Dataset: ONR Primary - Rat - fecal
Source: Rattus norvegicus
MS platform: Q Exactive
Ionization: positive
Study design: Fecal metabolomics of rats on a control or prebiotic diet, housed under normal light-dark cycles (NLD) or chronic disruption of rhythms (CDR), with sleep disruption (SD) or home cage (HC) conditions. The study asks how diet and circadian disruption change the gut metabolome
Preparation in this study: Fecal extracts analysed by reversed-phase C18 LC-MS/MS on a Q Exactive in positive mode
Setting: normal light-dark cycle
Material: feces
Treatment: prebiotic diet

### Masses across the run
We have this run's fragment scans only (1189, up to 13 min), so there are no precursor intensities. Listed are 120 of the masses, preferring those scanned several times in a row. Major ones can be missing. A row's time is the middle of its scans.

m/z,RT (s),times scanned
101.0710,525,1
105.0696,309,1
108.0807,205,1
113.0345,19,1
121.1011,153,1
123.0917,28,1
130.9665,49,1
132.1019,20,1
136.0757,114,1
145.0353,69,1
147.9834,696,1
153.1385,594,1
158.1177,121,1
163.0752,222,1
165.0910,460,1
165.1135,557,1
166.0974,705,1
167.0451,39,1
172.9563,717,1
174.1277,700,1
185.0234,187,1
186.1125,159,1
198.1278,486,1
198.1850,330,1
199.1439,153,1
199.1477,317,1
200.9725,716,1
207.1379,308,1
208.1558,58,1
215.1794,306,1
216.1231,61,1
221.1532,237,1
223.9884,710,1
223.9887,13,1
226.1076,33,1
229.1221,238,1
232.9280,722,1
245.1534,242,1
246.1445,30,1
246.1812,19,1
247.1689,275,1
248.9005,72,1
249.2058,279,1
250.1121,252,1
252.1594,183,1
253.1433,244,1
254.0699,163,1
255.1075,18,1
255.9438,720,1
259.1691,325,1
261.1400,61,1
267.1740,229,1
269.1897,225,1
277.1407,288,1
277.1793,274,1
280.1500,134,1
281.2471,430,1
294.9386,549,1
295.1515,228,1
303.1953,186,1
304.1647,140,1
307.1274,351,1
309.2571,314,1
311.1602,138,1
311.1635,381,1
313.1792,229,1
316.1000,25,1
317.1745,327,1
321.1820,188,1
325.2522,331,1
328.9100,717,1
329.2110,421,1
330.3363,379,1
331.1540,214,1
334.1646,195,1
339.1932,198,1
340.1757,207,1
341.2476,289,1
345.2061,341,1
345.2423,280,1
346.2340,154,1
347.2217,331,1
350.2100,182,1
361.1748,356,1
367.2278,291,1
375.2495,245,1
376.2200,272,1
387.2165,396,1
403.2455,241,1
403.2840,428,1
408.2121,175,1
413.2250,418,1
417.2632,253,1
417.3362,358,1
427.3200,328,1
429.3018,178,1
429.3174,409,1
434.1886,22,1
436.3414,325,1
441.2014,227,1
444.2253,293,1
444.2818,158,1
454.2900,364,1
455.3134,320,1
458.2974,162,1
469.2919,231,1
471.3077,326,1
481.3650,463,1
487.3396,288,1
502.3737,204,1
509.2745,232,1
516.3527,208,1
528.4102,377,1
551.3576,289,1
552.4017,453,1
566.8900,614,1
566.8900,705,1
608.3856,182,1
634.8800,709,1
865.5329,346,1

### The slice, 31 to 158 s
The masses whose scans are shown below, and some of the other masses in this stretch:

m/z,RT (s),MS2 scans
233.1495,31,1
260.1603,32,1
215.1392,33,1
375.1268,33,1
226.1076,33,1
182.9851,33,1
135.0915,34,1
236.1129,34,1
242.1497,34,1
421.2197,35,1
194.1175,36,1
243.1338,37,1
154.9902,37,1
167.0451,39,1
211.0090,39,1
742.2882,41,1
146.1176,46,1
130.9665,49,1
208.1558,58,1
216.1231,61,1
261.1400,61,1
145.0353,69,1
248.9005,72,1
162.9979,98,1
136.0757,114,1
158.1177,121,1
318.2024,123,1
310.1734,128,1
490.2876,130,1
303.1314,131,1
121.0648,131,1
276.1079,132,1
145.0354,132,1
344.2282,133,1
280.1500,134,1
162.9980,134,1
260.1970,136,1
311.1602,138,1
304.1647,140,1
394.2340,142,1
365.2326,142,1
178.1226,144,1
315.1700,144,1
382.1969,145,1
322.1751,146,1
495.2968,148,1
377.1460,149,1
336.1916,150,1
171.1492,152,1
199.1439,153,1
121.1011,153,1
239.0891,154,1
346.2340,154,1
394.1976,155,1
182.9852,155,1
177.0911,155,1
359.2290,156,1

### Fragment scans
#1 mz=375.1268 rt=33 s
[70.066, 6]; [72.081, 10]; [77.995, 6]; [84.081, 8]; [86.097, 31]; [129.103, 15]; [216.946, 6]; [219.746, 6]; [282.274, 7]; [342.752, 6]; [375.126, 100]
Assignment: Small ions: 129.103 C6H13N2O+, 86.097 C5H12N+, 84.081 C5H10N+, 72.081 C4H10N+, 70.066 C4H8N+. Commonly read as 86.097 (leucine or isoleucine immonium), 84.081 (lysine or pipecolate immonium), 70.066 (proline immonium), though other structures fit. No formula scored well. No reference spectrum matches.

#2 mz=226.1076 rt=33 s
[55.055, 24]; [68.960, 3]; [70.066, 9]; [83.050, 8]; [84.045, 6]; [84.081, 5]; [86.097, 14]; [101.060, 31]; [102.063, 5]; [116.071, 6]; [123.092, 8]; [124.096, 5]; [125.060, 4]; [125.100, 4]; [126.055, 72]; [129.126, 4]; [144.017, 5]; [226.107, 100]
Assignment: C11H16NO4+; most likely C11H15NO4 as [M+H]+. No structure assigned. (p = 0.89).
Assigned peaks: 55.055 = C4H7+; 70.066 = C4H8N+; 83.050 = C5H7O+; 84.045 = C4H6NO+; 84.081 = C5H10N+; 86.097 = C5H12N+; 101.060 = C5H9O2+; 116.071 = C5H10NO2+; 125.060 = C7H9O2+; 126.055 = C6H8NO2+; 226.107 = precursor
Chance of each structure for C11H15NO4 [M+H]+: 5-(3-hydroxy-2-methyl-4-oxo-1-pyridinyl)pentanoic acid, Cc1c(O)c(=O)ccn1CCCCC(=O)O 0.09; Cc1cc(O)cc(=O)n1CCCCC(=O)O (in silico) 0.05; other 0.86

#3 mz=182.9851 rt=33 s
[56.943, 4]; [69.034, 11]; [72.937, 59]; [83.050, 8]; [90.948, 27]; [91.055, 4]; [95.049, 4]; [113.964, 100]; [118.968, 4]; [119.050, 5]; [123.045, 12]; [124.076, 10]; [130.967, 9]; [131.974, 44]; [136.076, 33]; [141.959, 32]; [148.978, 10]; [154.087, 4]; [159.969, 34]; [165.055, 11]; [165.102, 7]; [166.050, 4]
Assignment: Probably not a sample metabolite as such: iron adduct ion, FeC5H7N2O2+. (p = 0.94)

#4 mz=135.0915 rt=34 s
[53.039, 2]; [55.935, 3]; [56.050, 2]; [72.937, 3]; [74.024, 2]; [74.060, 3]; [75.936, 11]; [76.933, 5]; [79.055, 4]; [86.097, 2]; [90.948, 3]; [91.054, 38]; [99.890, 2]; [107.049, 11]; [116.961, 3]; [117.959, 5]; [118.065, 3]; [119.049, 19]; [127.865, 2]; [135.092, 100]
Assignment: Composition C8H11N2+; not identified further.

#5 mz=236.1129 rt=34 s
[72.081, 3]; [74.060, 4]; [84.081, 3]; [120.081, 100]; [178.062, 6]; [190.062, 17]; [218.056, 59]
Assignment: Tentative composition C9H18NO6+. This scan alone may not settle the call. (p = 0.73).
Assigned peaks: 74.060 = C3H8NO+; 120.081 = C8H10N+
Chance of each structure: Methyl 2-acetamido-2-deoxy-glucopyranoside, COC1OC(CO)C(O)C(O)C1NC(C)=O as [M+H]+ 0.10; 5-(3-carboxypropanoyloxy)pentanoic acid, O=C(O)CCCCOC(=O)CCC(=O)O as [M+NH4]+ 0.04; other 0.86

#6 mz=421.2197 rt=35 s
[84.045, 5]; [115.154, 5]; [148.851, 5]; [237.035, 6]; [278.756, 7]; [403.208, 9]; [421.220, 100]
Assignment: Tentative composition C21H34NaO7+. This scan alone may not settle the call.

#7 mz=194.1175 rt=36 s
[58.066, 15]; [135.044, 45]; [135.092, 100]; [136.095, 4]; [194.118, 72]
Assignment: Tentative composition C11H16NO2+.

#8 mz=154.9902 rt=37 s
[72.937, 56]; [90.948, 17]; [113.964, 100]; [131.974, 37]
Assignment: Likely inorganic or metal-containing ion. (p = 0.80)

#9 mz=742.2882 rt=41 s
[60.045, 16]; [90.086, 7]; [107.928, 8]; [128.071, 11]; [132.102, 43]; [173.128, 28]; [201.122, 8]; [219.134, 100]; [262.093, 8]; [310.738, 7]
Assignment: Small ions: 132.102 C6H14NO2+, 128.071 C6H10NO2+, 60.045 C2H6NO+. No formula scored well. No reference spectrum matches.

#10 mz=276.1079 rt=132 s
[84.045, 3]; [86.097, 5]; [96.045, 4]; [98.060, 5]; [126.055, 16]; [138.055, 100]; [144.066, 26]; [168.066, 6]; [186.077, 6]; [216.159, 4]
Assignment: Likely N-Acetylmuramic Acid, CC(=O)NC1C(O)OC(CO)C(O)C1OC(C)C(=O)O or a close isomer (C11H19NO8, [M+H-H2O]+). (p = 0.81). Class: Organooxygen compounds.
Assigned peaks: 86.097 = C5H12N+; 96.045 = C5H6NO+; 98.060 = C5H8NO+; 126.055 = C6H8NO2+; 138.055 = C7H8NO2+; 144.066 = C6H10NO3+; 168.066 = C8H10NO3+; 186.077 = C8H12NO4+ loss of C3H6O3
Chance of each structure: N-Acetylmuramic Acid, CC(=O)NC1C(O)OC(CO)C(O)C1OC(C)C(=O)O as [M+H-H2O]+ 0.38; CC(O)=NC1C2OCC(O2)C(O)C1OC(C)C(=O)O as [M+H]+ 0.13; other 0.49

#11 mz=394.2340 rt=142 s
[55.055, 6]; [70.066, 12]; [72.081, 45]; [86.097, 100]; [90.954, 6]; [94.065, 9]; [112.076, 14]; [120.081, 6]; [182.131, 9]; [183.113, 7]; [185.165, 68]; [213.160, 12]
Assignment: [M+H]+ of C20H31N3O5; a weak lead is Leu-Val-Tyr, CC(C)CC(N)C(=O)NC(C(=O)NC(Cc1ccc(O)cc1)C(=O)O)C(C)C or something close to it. (p = 0.52). Class: Polypeptides.
Assigned peaks: 55.055 = C4H7+; 70.066 = C4H8N+; 72.081 = C4H10N+; 86.097 = C5H12N+; 94.065 = C6H8N+; 112.076 = C6H10NO+; 120.081 = C8H10N+; 183.113 = C9H15N2O2+; 185.165 = C10H21N2O+; 213.160 = C11H21N2O2+
Chance of each structure for C20H31N3O5 [M+H]+: Leu-Val-Tyr, CC(C)CC(N)C(=O)NC(C(=O)NC(Cc1ccc(O)cc1)C(=O)O)C(C)C 0.41; Ile-Val-Tyr, CCC(C)C(N)C(=O)NC(C(=O)NC(Cc1ccc(O)cc1)C(=O)O)C(C)C 0.12; other 0.47

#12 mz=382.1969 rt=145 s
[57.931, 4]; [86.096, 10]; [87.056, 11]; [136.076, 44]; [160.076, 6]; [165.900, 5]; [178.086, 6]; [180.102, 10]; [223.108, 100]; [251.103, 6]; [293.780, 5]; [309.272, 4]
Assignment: [M+H]+ of C18H27N3O6; a weak lead is Ser-Tyr-Ile, CCC(C)C(NC(=O)C(Cc1ccc(O)cc1)NC(=O)C(N)CO)C(=O)O or something close to it. (p = 0.51). Class: Polypeptides.
Assigned peaks: 86.096 = C5H12N+; 87.056 = C3H7N2O+; 136.076 = C8H10NO+; 160.076 = C10H10NO+; 178.086 = C10H12NO2+; 180.102 = C10H14NO2+; 223.108 = C11H15N2O3+; 251.103 = C12H15N2O4+
Chance of each structure for C18H27N3O6 [M+H]+: Ser-Tyr-Ile, CCC(C)C(NC(=O)C(Cc1ccc(O)cc1)NC(=O)C(N)CO)C(=O)O 0.17; Ser-Tyr-Leu, CC(C)CC(NC(=O)C(Cc1ccc(O)cc1)NC(=O)C(N)CO)C(=O)O 0.13; other 0.70

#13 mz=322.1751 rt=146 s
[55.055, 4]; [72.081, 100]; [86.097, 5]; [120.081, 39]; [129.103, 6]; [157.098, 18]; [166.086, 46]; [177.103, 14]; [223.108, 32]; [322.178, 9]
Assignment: Likely Val-Gly-Phe, CC(C)C(N)C(=O)NCC(=O)NC(Cc1ccccc1)C(=O)O or a close isomer (C16H23N3O4, [M+H]+). (p = 0.72). Class: Polypeptides.
Assigned peaks: 55.055 = C4H7+; 72.081 = C4H10N+; 86.097 = C5H12N+; 120.081 = C8H10N+; 129.103 = C6H13N2O+; 157.098 = C7H13N2O2+; 166.086 = C9H12NO2+; 177.103 = C10H13N2O+; 223.108 = C11H15N2O3+ loss of C5H9NO; 322.178 = precursor

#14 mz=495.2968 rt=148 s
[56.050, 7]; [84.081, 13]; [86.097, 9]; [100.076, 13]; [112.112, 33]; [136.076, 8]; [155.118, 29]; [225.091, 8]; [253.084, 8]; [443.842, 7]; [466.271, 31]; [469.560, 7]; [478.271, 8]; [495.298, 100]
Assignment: C28H39N4O4+; most likely C28H38N4O4 as [M+H]+. No structure assigned. (p = 0.89).
Assigned peaks: 56.050 = C3H6N+; 84.081 = C5H10N+; 86.097 = C5H12N+; 100.076 = C5H10NO+; 112.112 = C7H14N+; 136.076 = C8H10NO+; 155.118 = C8H15N2O+; 225.091 = C15H13O2+; 253.084 = C14H11N3O2+•; 466.271 = C27H36N3O4+ loss of CH3N; 478.271 = C28H36N3O4+ loss of NH3; 495.298 = precursor
Chance of each structure for C28H38N4O4 [M+H]+: O=C1CC2NCCCNCCCCN(CCCN1)C(=O)CCc1ccc(O)c(c1)Oc1ccc2cc1 (in silico) 0.13; O=C1CC(c2ccc(O)cc2)NCCCNCCCCN(C(=O)C=Cc2ccc(O)cc2)CCCN1 0.03; other 0.84

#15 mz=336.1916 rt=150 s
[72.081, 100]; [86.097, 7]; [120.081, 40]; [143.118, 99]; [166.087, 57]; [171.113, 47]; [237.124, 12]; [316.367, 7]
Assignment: [M+H]+ of C17H25N3O4; a weak lead is Ala-Val-Phe, CC(N)C(=O)NC(C(=O)NC(Cc1ccccc1)C(=O)O)C(C)C or something close to it. (p = 0.53). Class: Polypeptides.
Assigned peaks: 72.081 = C4H10N+; 86.097 = C5H12N+; 120.081 = C8H10N+; 143.118 = C7H15N2O+; 166.087 = C9H12NO2+; 171.113 = C8H15N2O2+; 237.124 = C12H17N2O3+ loss of C5H9NO
Chance of each structure for C17H25N3O4 [M+H]+: Ala-Val-Phe, CC(N)C(=O)NC(C(=O)NC(Cc1ccccc1)C(=O)O)C(C)C 0.25; Val-Ala-Phe, CC(NC(=O)C(N)C(C)C)C(=O)NC(Cc1ccccc1)C(=O)O 0.07; other 0.68

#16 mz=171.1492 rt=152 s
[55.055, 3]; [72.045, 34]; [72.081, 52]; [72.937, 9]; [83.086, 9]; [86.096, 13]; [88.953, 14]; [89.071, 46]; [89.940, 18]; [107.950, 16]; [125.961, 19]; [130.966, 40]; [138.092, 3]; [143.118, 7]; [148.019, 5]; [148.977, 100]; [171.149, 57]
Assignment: Tentative composition C9H19N2O+.

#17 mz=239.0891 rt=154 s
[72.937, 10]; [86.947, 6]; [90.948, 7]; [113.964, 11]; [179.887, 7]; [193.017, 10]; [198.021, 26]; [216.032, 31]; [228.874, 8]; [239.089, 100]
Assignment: Tentative composition C10H16NaO5+. This ion alone may not settle the call.

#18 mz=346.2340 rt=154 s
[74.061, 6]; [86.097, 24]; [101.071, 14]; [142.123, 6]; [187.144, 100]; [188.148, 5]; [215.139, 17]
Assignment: C16H32N3O5+; most likely C16H31N3O5 as [M+H]+. No structure assigned. (p = 0.97). Class: Polypeptides.
Assigned peaks: 74.061 = C3H8NO+; 86.097 = C5H12N+; 101.071 = C4H9N2O+; 142.123 = C8H16NO+; 187.144 = C9H19N2O2+; 215.139 = C10H19N2O3+
Chance of each structure for C16H31N3O5 [M+H]+: Thr-Ile-Ile, CCC(C)C(NC(=O)C(NC(=O)C(N)C(C)O)C(C)CC)C(=O)O 0.13; Thr-Ile-Leu, CCC(C)C(NC(=O)C(N)C(C)O)C(=O)NC(CC(C)C)C(=O)O 0.07; Thr-Leu-Ile, CCC(C)C(NC(=O)C(CC(C)C)NC(=O)C(N)C(C)O)C(=O)O 0.05; other 0.75

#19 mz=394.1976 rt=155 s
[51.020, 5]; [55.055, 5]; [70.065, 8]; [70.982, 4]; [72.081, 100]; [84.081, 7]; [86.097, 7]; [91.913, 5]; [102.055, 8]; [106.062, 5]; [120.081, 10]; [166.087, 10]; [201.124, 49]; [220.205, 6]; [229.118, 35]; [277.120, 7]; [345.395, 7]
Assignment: [M+H]+ of C19H27N3O6; a weak lead is Val-Glu-Phe, CC(C)C(N)C(=O)NC(CCC(=O)O)C(=O)NC(Cc1ccccc1)C(=O)O or something close to it. (p = 0.69). Class: Carboxylic acids and derivatives.
Assigned peaks: 55.055 = C4H7+; 70.065 = C4H8N+; 72.081 = C4H10N+; 84.081 = C5H10N+; 86.097 = C5H12N+; 102.055 = C4H8NO2+; 120.081 = C8H10N+; 166.087 = C9H12NO2+; 201.124 = C9H17N2O3+; 229.118 = C10H17N2O4+

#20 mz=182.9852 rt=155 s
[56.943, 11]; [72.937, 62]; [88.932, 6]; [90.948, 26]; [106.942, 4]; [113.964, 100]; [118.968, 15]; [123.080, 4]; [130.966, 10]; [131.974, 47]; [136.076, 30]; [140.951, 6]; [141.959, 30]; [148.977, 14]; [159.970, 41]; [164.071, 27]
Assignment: Likely inorganic or metal-containing ion. (p = 0.80)

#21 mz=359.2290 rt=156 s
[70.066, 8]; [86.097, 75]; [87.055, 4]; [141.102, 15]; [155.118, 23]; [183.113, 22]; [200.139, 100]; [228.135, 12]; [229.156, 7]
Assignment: [M+H]+ of C16H30N4O5; a weak lead is Asn-Ile-Leu, CCC(C)C(NC(=O)C(N)CC(N)=O)C(=O)NC(CC(C)C)C(=O)O or something close to it. (p = 0.52). Class: Polypeptides.
Assigned peaks: 70.066 = C4H8N+; 86.097 = C5H12N+; 141.102 = C7H13N2O+; 155.118 = C8H15N2O+; 183.113 = C9H15N2O2+; 200.139 = C9H18N3O2+; 228.135 = C10H18N3O3+; 229.156 = C11H21N2O3+

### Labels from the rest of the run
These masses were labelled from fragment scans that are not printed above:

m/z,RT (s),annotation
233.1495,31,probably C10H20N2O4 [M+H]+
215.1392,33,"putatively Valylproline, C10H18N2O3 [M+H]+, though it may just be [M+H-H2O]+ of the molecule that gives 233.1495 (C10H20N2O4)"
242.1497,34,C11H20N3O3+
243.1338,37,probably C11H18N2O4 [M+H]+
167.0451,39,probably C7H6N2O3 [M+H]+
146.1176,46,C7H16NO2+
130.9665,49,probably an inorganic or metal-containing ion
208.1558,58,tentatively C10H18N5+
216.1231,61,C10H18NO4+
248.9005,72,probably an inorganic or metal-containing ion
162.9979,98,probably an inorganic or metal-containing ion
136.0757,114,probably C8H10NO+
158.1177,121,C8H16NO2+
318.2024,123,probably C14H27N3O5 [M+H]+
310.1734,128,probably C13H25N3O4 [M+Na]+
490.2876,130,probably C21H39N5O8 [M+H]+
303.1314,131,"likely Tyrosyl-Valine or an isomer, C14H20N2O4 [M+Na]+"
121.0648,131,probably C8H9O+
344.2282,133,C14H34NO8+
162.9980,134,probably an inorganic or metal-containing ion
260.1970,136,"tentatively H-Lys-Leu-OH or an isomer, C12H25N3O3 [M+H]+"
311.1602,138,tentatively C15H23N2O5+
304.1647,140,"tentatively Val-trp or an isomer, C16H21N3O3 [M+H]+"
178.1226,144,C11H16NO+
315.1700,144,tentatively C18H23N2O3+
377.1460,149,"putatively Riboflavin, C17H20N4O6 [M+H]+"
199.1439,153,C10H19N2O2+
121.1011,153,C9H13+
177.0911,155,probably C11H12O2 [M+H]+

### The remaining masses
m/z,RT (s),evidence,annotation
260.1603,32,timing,probably [M+NH4]+ of the molecule that gives 243.1338 (C11H18N2O4)
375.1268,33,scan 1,no label
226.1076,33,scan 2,probably C11H15NO4 [M+H]+
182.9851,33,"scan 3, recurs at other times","probably an iron adduct ion (perhaps background, or a peak's tail)"
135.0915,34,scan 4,probably C8H11N2+
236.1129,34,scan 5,tentatively C9H18NO6+
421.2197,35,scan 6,tentatively C21H34NaO7+
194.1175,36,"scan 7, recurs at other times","tentatively C11H16NO2+ (perhaps background, or a peak's tail)"
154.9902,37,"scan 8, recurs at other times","probably an inorganic or metal-containing ion (perhaps background, or a peak's tail)"
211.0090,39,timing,probably [M+2Na-H]+ of the molecule that gives 167.0451 (C7H6N2O3)
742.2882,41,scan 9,no label
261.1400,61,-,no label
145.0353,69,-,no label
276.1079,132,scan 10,"likely N-Acetylmuramic Acid or an isomer, C11H19NO8 [M+H-H2O]+"
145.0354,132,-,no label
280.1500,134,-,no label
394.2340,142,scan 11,"tentatively Leu-Val-Tyr or an isomer, C20H31N3O5 [M+H]+"
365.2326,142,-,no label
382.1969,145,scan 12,"tentatively Ser-Tyr-Ile or an isomer, C18H27N3O6 [M+H]+"
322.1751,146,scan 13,"likely Val-Gly-Phe or an isomer, C16H23N3O4 [M+H]+"
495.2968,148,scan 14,probably C28H38N4O4 [M+H]+
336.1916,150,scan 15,"tentatively Ala-Val-Phe or an isomer, C17H25N3O4 [M+H]+"
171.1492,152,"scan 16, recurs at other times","tentatively C9H19N2O+ (perhaps background, or a peak's tail)"
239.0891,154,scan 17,tentatively C10H16NaO5+
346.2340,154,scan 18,probably C16H31N3O5 [M+H]+
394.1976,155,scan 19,"tentatively Val-Glu-Phe or an isomer, C19H27N3O6 [M+H]+"
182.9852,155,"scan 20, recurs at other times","probably an inorganic or metal-containing ion (perhaps background, or a peak's tail)"
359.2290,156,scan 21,"tentatively Asn-Ile-Leu or an isomer, C16H30N4O5 [M+H]+"

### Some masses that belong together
- At 37 s, 2 masses probably come from one molecule, C11H18N2O4: 243.1338 [M+H]+ and 260.1603 [M+NH4]+.
- At 39 s, 2 masses probably come from one molecule, C7H6N2O3: 167.0451 [M+H]+ and 211.0090 [M+2Na-H]+.